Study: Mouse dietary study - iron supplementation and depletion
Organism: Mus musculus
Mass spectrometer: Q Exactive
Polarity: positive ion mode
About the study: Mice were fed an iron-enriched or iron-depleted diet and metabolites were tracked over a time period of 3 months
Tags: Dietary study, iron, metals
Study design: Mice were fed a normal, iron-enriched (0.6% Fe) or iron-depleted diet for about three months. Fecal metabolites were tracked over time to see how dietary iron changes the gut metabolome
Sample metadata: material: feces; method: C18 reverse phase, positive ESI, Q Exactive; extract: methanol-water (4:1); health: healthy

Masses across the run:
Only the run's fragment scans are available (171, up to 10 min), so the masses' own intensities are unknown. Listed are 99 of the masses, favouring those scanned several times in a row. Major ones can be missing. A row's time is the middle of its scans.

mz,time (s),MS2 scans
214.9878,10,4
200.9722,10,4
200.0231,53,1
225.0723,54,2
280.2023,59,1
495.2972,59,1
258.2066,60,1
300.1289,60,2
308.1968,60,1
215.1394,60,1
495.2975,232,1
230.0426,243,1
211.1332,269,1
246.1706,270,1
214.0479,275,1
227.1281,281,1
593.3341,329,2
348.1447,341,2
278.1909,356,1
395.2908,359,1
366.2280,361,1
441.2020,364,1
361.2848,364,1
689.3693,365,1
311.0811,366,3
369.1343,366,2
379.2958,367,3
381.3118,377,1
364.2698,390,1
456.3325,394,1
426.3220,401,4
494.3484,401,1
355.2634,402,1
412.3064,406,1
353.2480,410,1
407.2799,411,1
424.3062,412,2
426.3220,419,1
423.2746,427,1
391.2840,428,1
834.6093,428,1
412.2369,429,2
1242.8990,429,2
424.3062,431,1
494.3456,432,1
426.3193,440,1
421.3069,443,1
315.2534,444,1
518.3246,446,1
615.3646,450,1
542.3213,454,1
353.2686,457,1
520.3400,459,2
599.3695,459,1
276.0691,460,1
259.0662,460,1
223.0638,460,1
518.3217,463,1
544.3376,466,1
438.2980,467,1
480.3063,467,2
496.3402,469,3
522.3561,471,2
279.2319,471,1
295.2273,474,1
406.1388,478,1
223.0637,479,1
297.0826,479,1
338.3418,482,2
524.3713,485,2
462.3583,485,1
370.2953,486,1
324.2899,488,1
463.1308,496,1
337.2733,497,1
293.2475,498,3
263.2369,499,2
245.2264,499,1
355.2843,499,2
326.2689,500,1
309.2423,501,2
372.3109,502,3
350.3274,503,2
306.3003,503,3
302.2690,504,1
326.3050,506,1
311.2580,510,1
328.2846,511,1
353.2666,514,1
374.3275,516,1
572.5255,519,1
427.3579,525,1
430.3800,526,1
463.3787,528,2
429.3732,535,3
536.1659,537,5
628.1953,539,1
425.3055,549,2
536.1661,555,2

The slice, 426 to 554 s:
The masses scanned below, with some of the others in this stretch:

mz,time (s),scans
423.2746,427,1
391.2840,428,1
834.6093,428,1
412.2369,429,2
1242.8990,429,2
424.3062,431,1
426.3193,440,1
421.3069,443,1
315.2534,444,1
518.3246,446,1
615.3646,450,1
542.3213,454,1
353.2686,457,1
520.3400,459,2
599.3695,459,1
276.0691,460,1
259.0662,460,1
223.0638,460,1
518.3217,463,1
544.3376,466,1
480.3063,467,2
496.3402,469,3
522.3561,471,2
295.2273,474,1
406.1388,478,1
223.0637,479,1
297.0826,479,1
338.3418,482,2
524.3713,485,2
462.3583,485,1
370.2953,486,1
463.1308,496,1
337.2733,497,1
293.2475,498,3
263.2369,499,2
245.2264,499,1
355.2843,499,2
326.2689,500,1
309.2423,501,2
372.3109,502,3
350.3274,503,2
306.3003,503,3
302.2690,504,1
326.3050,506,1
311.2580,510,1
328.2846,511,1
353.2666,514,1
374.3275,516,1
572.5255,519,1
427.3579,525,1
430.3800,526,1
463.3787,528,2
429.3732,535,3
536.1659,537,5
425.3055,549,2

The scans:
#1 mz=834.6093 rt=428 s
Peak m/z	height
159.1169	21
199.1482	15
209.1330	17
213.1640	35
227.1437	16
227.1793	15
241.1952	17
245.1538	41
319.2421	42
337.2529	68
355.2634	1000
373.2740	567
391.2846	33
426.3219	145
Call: Ion formula C48H84NO10+; adduct and structure open. Estimated probability 0.95.
Peak assignments: 426.3219 C24H44NO5+; 373.2740 C24H37O3+; 355.2634 C24H35O2+; 337.2529 C24H33O+; 319.2421 C24H31+; 245.1538 C16H21O2+

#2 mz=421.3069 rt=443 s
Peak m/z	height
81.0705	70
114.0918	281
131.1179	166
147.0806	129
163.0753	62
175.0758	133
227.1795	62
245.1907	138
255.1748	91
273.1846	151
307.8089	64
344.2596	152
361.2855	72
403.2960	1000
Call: Ion C24H41N2O4+, likely [M+H]+ of C24H40N2O4; structure open. Estimated probability 0.80.
Peak assignments: 403.2960 C24H39N2O3+; 361.2855 C22H37N2O2+; 344.2596 C22H34NO2+; 273.1846 C18H25O2+; 245.1907 C17H25O+; 227.1795 C17H23+; 175.0758 C11H11O2+; 163.0753 C10H11O2+; 147.0806 C10H11O+; 131.1179 C6H15N2O+; 114.0918 C6H12NO+; 81.0705 C6H9+

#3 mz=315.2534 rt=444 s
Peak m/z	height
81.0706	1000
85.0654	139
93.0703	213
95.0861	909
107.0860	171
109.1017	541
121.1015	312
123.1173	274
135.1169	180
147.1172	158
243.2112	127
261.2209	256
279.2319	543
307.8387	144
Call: Ion C18H35O4+, likely [M+H]+ of C18H34O4; structure open. Estimated probability 0.81.
Peak assignments: 279.2319 C18H31O2+; 261.2209 C18H29O+; 243.2112 C18H27+; 147.1172 C11H15+; 135.1169 C10H15+; 123.1173 C9H15+; 121.1015 C9H13+; 109.1017 C8H13+; 107.0860 C8H11+; 95.0861 C7H11+; 93.0703 C7H9+; 85.0654 C5H9O+; 81.0706 C6H9+
Possible structures for C18H34O4 [M+H]+ (probability): 18-hydroxy-(9,10)-epoxy-octadecanoate, O=C(O)CCCCCCCC1OC1CCCCCCCCO 0.10; not listed 0.90

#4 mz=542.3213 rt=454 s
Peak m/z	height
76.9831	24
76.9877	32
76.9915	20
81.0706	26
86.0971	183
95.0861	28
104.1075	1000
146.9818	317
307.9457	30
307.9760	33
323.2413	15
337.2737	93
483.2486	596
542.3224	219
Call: Ion C26H50NNaO7P+, likely [M+Na]+ of C26H50NO7P; structure open. Estimated probability 0.99. Class: Glycerophospholipids.
Peak assignments: 542.3224 C26H50NNaO7P+ precursor; 483.2486 C23H41NaO7P+; 146.9818 C2H5NaO4P+; 104.1075 C5H14NO+; 86.0971 C5H12N+

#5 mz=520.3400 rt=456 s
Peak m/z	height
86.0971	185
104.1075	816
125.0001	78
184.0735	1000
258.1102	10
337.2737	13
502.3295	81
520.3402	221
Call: Comes out with scan 4, and together they fit one molecule, C26H50NO7P, as [M+Na]+ there and [M+H]+ here. Fragments are those of a lysophosphatidylcholine. Mass fits LPC 18:2, C26H50NO7P, as [M+H]+. Double-bond position and branching are not determined.
Peak assignments: 520.3402 C26H51NO7P+ precursor; 502.3295 C26H49NO6P+; 184.0735 C5H15NO4P+; 125.0001 C2H6O4P+; 104.1075 C5H14NO+; 86.0971 C5H12N+

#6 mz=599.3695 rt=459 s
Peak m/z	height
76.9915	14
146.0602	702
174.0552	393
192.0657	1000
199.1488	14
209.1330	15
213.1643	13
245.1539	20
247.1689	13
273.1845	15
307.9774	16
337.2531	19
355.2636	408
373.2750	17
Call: Ion C34H51N2O7+, likely [M+NH4]+ of C34H47NO7; structure open. Estimated probability 0.98. Class: Steroids and steroid derivatives.
Peak assignments: 355.2636 C24H35O2+; 192.0657 C10H10NO3+; 174.0552 C10H8NO2+; 146.0602 C9H8NO+
Possible structures for C34H47NO7 [M+NH4]+ (probability): CC(CCC(=O)O)C1CCC2C3C(O)CC4CC(OC(=O)CC5C(=O)Nc6ccccc65)CCC4(C)C3CC(O)C12C (in silico) 0.15; not listed 0.85

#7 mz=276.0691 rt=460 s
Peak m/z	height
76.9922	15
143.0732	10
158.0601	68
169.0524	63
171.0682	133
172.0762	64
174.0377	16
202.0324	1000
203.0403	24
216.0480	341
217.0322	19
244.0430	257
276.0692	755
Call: Ion formula C14H14NO3S+; adduct and structure open. Estimated probability 0.99.
Peak assignments: 276.0692 C14H14NO3S+ precursor; 244.0430 C13H10NO2S+; 216.0480 C12H10NOS+; 202.0324 C11H8NOS+; 172.0762 C11H10NO+; 171.0682 C11H9NO+•; 158.0601 C10H8NO+

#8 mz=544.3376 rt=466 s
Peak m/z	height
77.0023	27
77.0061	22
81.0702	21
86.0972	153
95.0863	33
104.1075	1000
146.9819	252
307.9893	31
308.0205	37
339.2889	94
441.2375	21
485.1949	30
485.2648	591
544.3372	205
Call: LPC 18:1, C26H52NO7P, [M+Na]+ (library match). The chain is known only by its carbons and double bonds. (lysophosphatidylcholine).
Peak assignments: 544.3372 C26H52NNaO7P+ precursor; 485.2648 C23H43NaO7P+; 441.2375 C21H39NaO6P+; 146.9819 C2H5NaO4P+; 104.1075 C5H14NO+; 95.0863 C7H11+; 86.0972 C5H12N+; 81.0702 C6H9+

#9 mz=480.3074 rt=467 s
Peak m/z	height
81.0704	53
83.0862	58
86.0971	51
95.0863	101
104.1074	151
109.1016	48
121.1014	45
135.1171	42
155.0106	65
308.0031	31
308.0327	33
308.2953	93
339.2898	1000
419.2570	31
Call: lysophosphatidylethanolamine; LPE 18:1; C23H46NO7P; [M+H]+. The chain is known only by its carbons and double bonds.
Peak assignments: 339.2898 C21H39O3+; 308.2953 C20H38NO+; 155.0106 C3H8O5P+; 135.1171 C10H15+; 121.1014 C9H13+; 109.1016 C8H13+; 95.0863 C7H11+; 83.0862 C6H11+; 81.0704 C6H9+

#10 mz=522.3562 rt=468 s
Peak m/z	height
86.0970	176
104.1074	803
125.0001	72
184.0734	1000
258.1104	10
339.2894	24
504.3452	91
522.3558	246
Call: Comes out with scan 8, and together they fit one molecule, C26H52NO7P, as [M+Na]+ there and [M+H]+ here. Fragments are those of a lysophosphatidylcholine. Mass fits LPC 18:1, C26H52NO7P, as [M+H]+.
Peak assignments: 522.3558 C26H53NO7P+ precursor; 504.3452 C26H51NO6P+; 184.0734 C5H15NO4P+; 125.0001 C2H6O4P+; 104.1074 C5H14NO+; 86.0970 C5H12N+

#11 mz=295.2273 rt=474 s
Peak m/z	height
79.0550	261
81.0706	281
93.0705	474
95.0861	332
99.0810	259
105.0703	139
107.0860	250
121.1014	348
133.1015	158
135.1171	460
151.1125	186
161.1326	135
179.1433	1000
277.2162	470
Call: Ion C18H31O3+, likely [M+H]+ of C18H30O3; structure open. Estimated probability 0.92.
Peak assignments: 277.2162 C18H29O2+; 179.1433 C12H19O+; 161.1326 C12H17+; 151.1125 C10H15O+; 135.1171 C10H15+; 133.1015 C10H13+; 121.1014 C9H13+; 107.0860 C8H11+; 105.0703 C8H9+; 99.0810 C6H11O+; 95.0861 C7H11+; 93.0705 C7H9+; 81.0706 C6H9+; 79.0550 C6H7+

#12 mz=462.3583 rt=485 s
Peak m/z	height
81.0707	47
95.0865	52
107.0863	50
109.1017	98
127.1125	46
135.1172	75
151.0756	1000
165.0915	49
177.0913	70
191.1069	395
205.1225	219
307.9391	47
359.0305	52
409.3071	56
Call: Ion C28H48NO4+, likely [M+NH4]+ of C28H44O4; structure open. Estimated probability 0.96. Class: Prenol lipids.
Peak assignments: 205.1225 C13H17O2+; 191.1069 C12H15O2+; 177.0913 C11H13O2+; 165.0915 C10H13O2+; 151.0756 C9H11O2+; 135.1172 C10H15+; 127.1125 C8H15O+; 109.1017 C8H13+; 107.0863 C8H11+; 95.0865 C7H11+; 81.0707 C6H9+

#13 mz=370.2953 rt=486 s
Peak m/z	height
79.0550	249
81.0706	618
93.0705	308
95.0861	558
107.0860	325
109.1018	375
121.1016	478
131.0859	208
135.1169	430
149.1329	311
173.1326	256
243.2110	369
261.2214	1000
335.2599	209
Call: C21H36O4, [M+NH4]+: MG 18:3 or an isomer (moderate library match). Compound class: monoacylglycerol.
Peak assignments: 335.2599 C21H35O3+; 261.2214 C18H29O+; 243.2110 C18H27+; 173.1326 C13H17+; 149.1329 C11H17+; 135.1169 C10H15+; 131.0859 C10H11+; 121.1016 C9H13+; 109.1018 C8H13+; 107.0860 C8H11+; 95.0861 C7H11+; 93.0705 C7H9+; 81.0706 C6H9+; 79.0550 C6H7+

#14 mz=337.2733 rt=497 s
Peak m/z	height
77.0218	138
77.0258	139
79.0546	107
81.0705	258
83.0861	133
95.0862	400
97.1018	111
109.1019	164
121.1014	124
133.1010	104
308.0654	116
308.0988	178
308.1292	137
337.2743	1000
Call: Ion formula C21H37O3+; adduct and structure open. Estimated probability 0.98.
Peak assignments: 337.2743 C21H37O3+ precursor; 133.1010 C10H13+; 121.1014 C9H13+; 109.1019 C8H13+; 97.1018 C7H13+; 95.0862 C7H11+; 83.0861 C6H11+; 81.0705 C6H9+; 79.0546 C6H7+
Possible structures for C21H36O3 [M+H]+ (probability): Pregnanetriol, CC(O)C1(O)CCC2C3CCC4CC(O)CCC4(C)C3CCC21C 0.16; CCC1CCC2C3CCC4CC(O)(O)C(O)CC4(C)C3CCC12C 0.03; not listed 0.81

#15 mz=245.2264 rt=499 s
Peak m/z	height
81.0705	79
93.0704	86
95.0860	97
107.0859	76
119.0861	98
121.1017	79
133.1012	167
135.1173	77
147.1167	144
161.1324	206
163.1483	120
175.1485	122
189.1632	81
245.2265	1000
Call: Ion formula C18H29+; adduct and structure open. Estimated probability 1.00.
Peak assignments: 245.2265 C18H29+ precursor; 175.1485 C13H19+; 163.1483 C12H19+; 161.1324 C12H17+; 147.1167 C11H15+; 135.1173 C10H15+; 133.1012 C10H13+; 121.1017 C9H13+; 119.0861 C9H11+; 107.0859 C8H11+; 95.0860 C7H11+; 93.0704 C7H9+; 81.0705 C6H9+
Possible structures for C18H30O [M+H-H2O]+ (probability): octadeca-7,9,12,15-tetraen-6-ol, CCC=CCC=CCC=CC=CC(O)CCCCC 0.44; octadeca-3,6,10,12-tetraen-9-ol, CCC=CCC=CCC(O)C=CC=CCCCCC 0.06; octadeca-4,6,9,12-tetraen-3-ol, CCCCCC=CCC=CCC=CC=CC(O)CC 0.04; not listed 0.46

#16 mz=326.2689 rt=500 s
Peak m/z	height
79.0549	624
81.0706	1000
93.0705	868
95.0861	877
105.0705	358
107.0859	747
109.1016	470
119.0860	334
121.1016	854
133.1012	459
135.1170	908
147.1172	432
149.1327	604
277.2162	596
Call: Ion C19H36NO3+, likely [M+NH4]+ of C19H32O3; structure open. Estimated probability 0.77.
Peak assignments: 277.2162 C18H29O2+; 149.1327 C11H17+; 147.1172 C11H15+; 135.1170 C10H15+; 133.1012 C10H13+; 121.1016 C9H13+; 119.0860 C9H11+; 109.1016 C8H13+; 107.0859 C8H11+; 105.0705 C8H9+; 95.0861 C7H11+; 93.0705 C7H9+; 81.0706 C6H9+; 79.0549 C6H7+

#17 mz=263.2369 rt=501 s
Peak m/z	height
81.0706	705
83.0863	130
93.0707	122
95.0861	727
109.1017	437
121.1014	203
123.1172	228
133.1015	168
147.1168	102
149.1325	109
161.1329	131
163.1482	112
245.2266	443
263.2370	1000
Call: Ion formula C18H31O+; adduct and structure open. Estimated probability 1.00. Class: Fatty Acyls.
Peak assignments: 263.2370 C18H31O+ precursor; 245.2266 C18H29+; 163.1482 C12H19+; 161.1329 C12H17+; 149.1325 C11H17+; 147.1168 C11H15+; 133.1015 C10H13+; 123.1172 C9H15+; 121.1014 C9H13+; 109.1017 C8H13+; 95.0861 C7H11+; 93.0707 C7H9+; 83.0863 C6H11+; 81.0706 C6H9+

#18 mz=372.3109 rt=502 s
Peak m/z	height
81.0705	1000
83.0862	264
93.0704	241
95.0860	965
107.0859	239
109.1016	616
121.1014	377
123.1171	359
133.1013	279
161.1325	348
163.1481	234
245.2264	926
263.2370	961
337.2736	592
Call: C21H38O4, seen as [M+NH4]+: MG 18:2. Compound class: monoacylglycerol.
Peak assignments: 337.2736 C21H37O3+; 263.2370 C18H31O+; 245.2264 C18H29+; 163.1481 C12H19+; 161.1325 C12H17+; 133.1013 C10H13+; 123.1171 C9H15+; 121.1014 C9H13+; 109.1016 C8H13+; 107.0859 C8H11+; 95.0860 C7H11+; 93.0704 C7H9+; 83.0862 C6H11+; 81.0705 C6H9+

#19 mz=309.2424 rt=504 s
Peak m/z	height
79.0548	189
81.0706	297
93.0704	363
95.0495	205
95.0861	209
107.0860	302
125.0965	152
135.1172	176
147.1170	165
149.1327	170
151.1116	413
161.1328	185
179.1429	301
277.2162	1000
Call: Appears at about the same time as scan 16, and the two masses fit one molecule, C19H32O3, as [M+NH4]+ there and [M+H]+ here. Likely the lipid FA 18:3;O methyl ester (C19H32O3, [M+H]+). Estimated probability 0.75.
Peak assignments: 277.2162 C18H29O2+; 179.1429 C12H19O+; 161.1328 C12H17+; 151.1116 C10H15O+; 149.1327 C11H17+; 147.1170 C11H15+; 135.1172 C10H15+; 125.0965 C8H13O+; 107.0860 C8H11+; 95.0861 C7H11+; 95.0495 C6H7O+; 93.0704 C7H9+; 81.0706 C6H9+; 79.0548 C6H7+

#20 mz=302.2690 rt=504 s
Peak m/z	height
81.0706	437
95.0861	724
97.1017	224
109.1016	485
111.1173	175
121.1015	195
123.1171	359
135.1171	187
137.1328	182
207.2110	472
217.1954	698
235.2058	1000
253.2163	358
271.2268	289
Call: Ion formula C17H36NO3+; adduct and structure open. Estimated probability 1.00.
Peak assignments: 271.2268 C16H31O3+; 253.2163 C16H29O2+; 235.2058 C16H27O+; 217.1954 C16H25+; 207.2110 C15H27+; 137.1328 C10H17+; 135.1171 C10H15+; 123.1171 C9H15+; 121.1015 C9H13+; 111.1173 C8H15+; 109.1016 C8H13+; 97.1017 C7H13+; 95.0861 C7H11+; 81.0706 C6H9+

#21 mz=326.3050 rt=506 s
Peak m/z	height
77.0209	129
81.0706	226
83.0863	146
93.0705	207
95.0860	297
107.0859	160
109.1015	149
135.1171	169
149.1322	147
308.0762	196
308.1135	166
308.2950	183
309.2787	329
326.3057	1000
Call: [M+H]+ of NAE 18:1, C20H39NO2. Estimated probability 0.92.
Peak assignments: 326.3057 C20H40NO2+ precursor; 309.2787 C20H37O2+; 308.2950 C20H38NO+; 149.1322 C11H17+; 135.1171 C10H15+; 109.1015 C8H13+; 107.0859 C8H11+; 95.0860 C7H11+; 93.0705 C7H9+; 83.0863 C6H11+; 81.0706 C6H9+

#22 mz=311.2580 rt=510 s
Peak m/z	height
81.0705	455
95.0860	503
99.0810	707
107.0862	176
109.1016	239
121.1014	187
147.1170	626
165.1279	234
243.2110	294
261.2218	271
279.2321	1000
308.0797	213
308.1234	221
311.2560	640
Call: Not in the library, but it fragments like FA 18:2;O offset by +14.0157 = +CH2. (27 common, 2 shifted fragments) So [M+H]+ of C19H34O3. Most simply one more CH2 (methylated form or homolog), position undetermined. The formula is firmer than the structure.
Peak assignments: 311.2560 C19H35O3+ precursor; 279.2321 C18H31O2+; 261.2218 C18H29O+; 243.2110 C18H27+; 165.1279 C11H17O+; 147.1170 C11H15+; 121.1014 C9H13+; 109.1016 C8H13+; 107.0862 C8H11+; 99.0810 C6H11O+; 95.0860 C7H11+; 81.0705 C6H9+

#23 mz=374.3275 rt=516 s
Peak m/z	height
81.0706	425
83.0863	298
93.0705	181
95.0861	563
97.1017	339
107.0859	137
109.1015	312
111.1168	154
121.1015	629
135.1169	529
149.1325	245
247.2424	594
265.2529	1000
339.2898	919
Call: [M+NH4]+ of MG 18:1, C21H40O4; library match, given at the level the spectrum supports. (monoacylglycerol).
Peak assignments: 339.2898 C21H39O3+; 265.2529 C18H33O+; 247.2424 C18H31+; 149.1325 C11H17+; 135.1169 C10H15+; 121.1015 C9H13+; 111.1168 C8H15+; 109.1015 C8H13+; 107.0859 C8H11+; 97.1017 C7H13+; 95.0861 C7H11+; 93.0705 C7H9+; 83.0863 C6H11+; 81.0706 C6H9+

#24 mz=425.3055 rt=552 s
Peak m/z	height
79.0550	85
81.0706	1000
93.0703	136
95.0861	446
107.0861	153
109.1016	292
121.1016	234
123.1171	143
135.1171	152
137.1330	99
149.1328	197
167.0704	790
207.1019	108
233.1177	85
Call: Ion formula C28H41O3+; adduct and structure open. Estimated probability 1.00. Class: Prenol lipids.
Peak assignments: 233.1177 C14H17O3+; 207.1019 C12H15O3+; 167.0704 C9H11O3+; 149.1328 C11H17+; 137.1330 C10H17+; 135.1171 C10H15+; 123.1171 C9H15+; 121.1016 C9H13+; 109.1016 C8H13+; 107.0861 C8H11+; 95.0861 C7H11+; 93.0703 C7H9+; 81.0706 C6H9+; 79.0550 C6H7+

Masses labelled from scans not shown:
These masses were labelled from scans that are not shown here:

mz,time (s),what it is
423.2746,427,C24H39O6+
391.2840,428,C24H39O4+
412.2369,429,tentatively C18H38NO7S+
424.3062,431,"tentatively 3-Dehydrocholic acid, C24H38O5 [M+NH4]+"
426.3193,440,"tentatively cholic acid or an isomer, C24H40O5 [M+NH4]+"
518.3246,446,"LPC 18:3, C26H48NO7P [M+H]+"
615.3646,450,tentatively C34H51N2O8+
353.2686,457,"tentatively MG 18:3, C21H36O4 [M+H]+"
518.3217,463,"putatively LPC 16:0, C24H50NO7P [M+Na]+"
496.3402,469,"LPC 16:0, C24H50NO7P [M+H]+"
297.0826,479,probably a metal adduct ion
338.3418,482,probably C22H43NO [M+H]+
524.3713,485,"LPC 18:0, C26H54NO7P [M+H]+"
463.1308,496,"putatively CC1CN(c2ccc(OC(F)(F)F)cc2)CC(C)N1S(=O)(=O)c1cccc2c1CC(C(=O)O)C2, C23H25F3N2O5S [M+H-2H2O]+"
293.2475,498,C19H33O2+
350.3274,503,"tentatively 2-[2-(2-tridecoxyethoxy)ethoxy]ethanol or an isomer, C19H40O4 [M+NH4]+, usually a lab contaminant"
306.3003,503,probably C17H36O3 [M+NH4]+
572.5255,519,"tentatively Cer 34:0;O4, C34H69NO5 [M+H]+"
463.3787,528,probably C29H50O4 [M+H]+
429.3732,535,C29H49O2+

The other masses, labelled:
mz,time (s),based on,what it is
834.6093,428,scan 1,C48H84NO10+
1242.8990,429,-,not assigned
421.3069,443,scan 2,probably C24H40N2O4 [M+H]+
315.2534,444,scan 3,probably C18H34O4 [M+H]+
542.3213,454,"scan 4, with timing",probably [M+Na]+ of the molecule that gives 520.3400 (LPC 18:2)
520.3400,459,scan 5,"LPC 18:2, C26H50NO7P [M+H]+"
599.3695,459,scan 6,probably C34H47NO7 [M+NH4]+
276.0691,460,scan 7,C14H14NO3S+
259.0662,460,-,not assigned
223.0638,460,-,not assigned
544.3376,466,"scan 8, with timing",probably [M+Na]+ of the molecule that gives 522.3561 (LPC 18:1)
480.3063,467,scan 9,"LPE 18:1, C23H46NO7P [M+H]+"
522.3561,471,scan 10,"LPC 18:1, C26H52NO7P [M+H]+"
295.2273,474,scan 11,probably C18H30O3 [M+H]+
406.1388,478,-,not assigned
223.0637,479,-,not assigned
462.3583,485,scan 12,probably C28H44O4 [M+NH4]+
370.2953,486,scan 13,"tentatively MG 18:3 or an isomer, C21H36O4 [M+NH4]+"
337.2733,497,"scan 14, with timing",probably [M+H-H2O]+ of the molecule that gives 372.3109 (putatively MG 18:2)
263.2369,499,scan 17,C18H31O+
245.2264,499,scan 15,C18H29+
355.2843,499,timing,probably [M+H]+ of the molecule that gives 372.3109 (putatively MG 18:2)
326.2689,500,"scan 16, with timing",probably [M+NH4]+ of the molecule that gives 309.2423 (likely FA 18:3;O methyl ester)
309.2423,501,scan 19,"likely FA 18:3;O methyl ester, C19H32O3 [M+H]+"
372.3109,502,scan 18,"putatively MG 18:2, C21H38O4 [M+NH4]+"
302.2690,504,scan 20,C17H36NO3+
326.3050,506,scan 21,"NAE 18:1, C20H39NO2 [M+H]+"
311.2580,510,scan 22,probably C19H34O3 [M+H]+
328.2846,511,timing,probably [M+NH4]+ of the molecule that gives 311.2580 (C19H34O3)
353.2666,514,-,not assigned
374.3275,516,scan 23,"putatively MG 18:1, C21H40O4 [M+NH4]+"
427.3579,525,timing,probably [M+H-2H2O]+ of the molecule that gives 463.3787 (C29H50O4)
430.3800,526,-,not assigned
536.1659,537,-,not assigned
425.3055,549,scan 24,C28H41O3+

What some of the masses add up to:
- At 459 s, 2 masses probably come from one molecule, LPC 18:2 (C26H50NO7P): 520.3400 [M+H]+ and 542.3213 [M+Na]+.
- At 471 s, 2 masses probably come from one molecule, LPC 18:1 (C26H52NO7P): 522.3561 [M+H]+ and 544.3376 [M+Na]+.
- At 501 s, 2 masses probably come from one molecule, likely FA 18:3;O methyl ester (C19H32O3): 309.2423 [M+H]+ and 326.2689 [M+NH4]+.
- At 502 s, 3 masses probably come from one molecule, putatively MG 18:2 (C21H38O4): 372.3109 [M+NH4]+, 355.2843 [M+H]+ and 337.2733 [M+H-H2O]+.
- At 510 s, 2 masses probably come from one molecule, C19H34O3: 311.2580 [M+H]+ and 328.2846 [M+NH4]+.
- At 528 s, 2 masses probably come from one molecule, C29H50O4: 463.3787 [M+H]+ and 427.3579 [M+H-2H2O]+.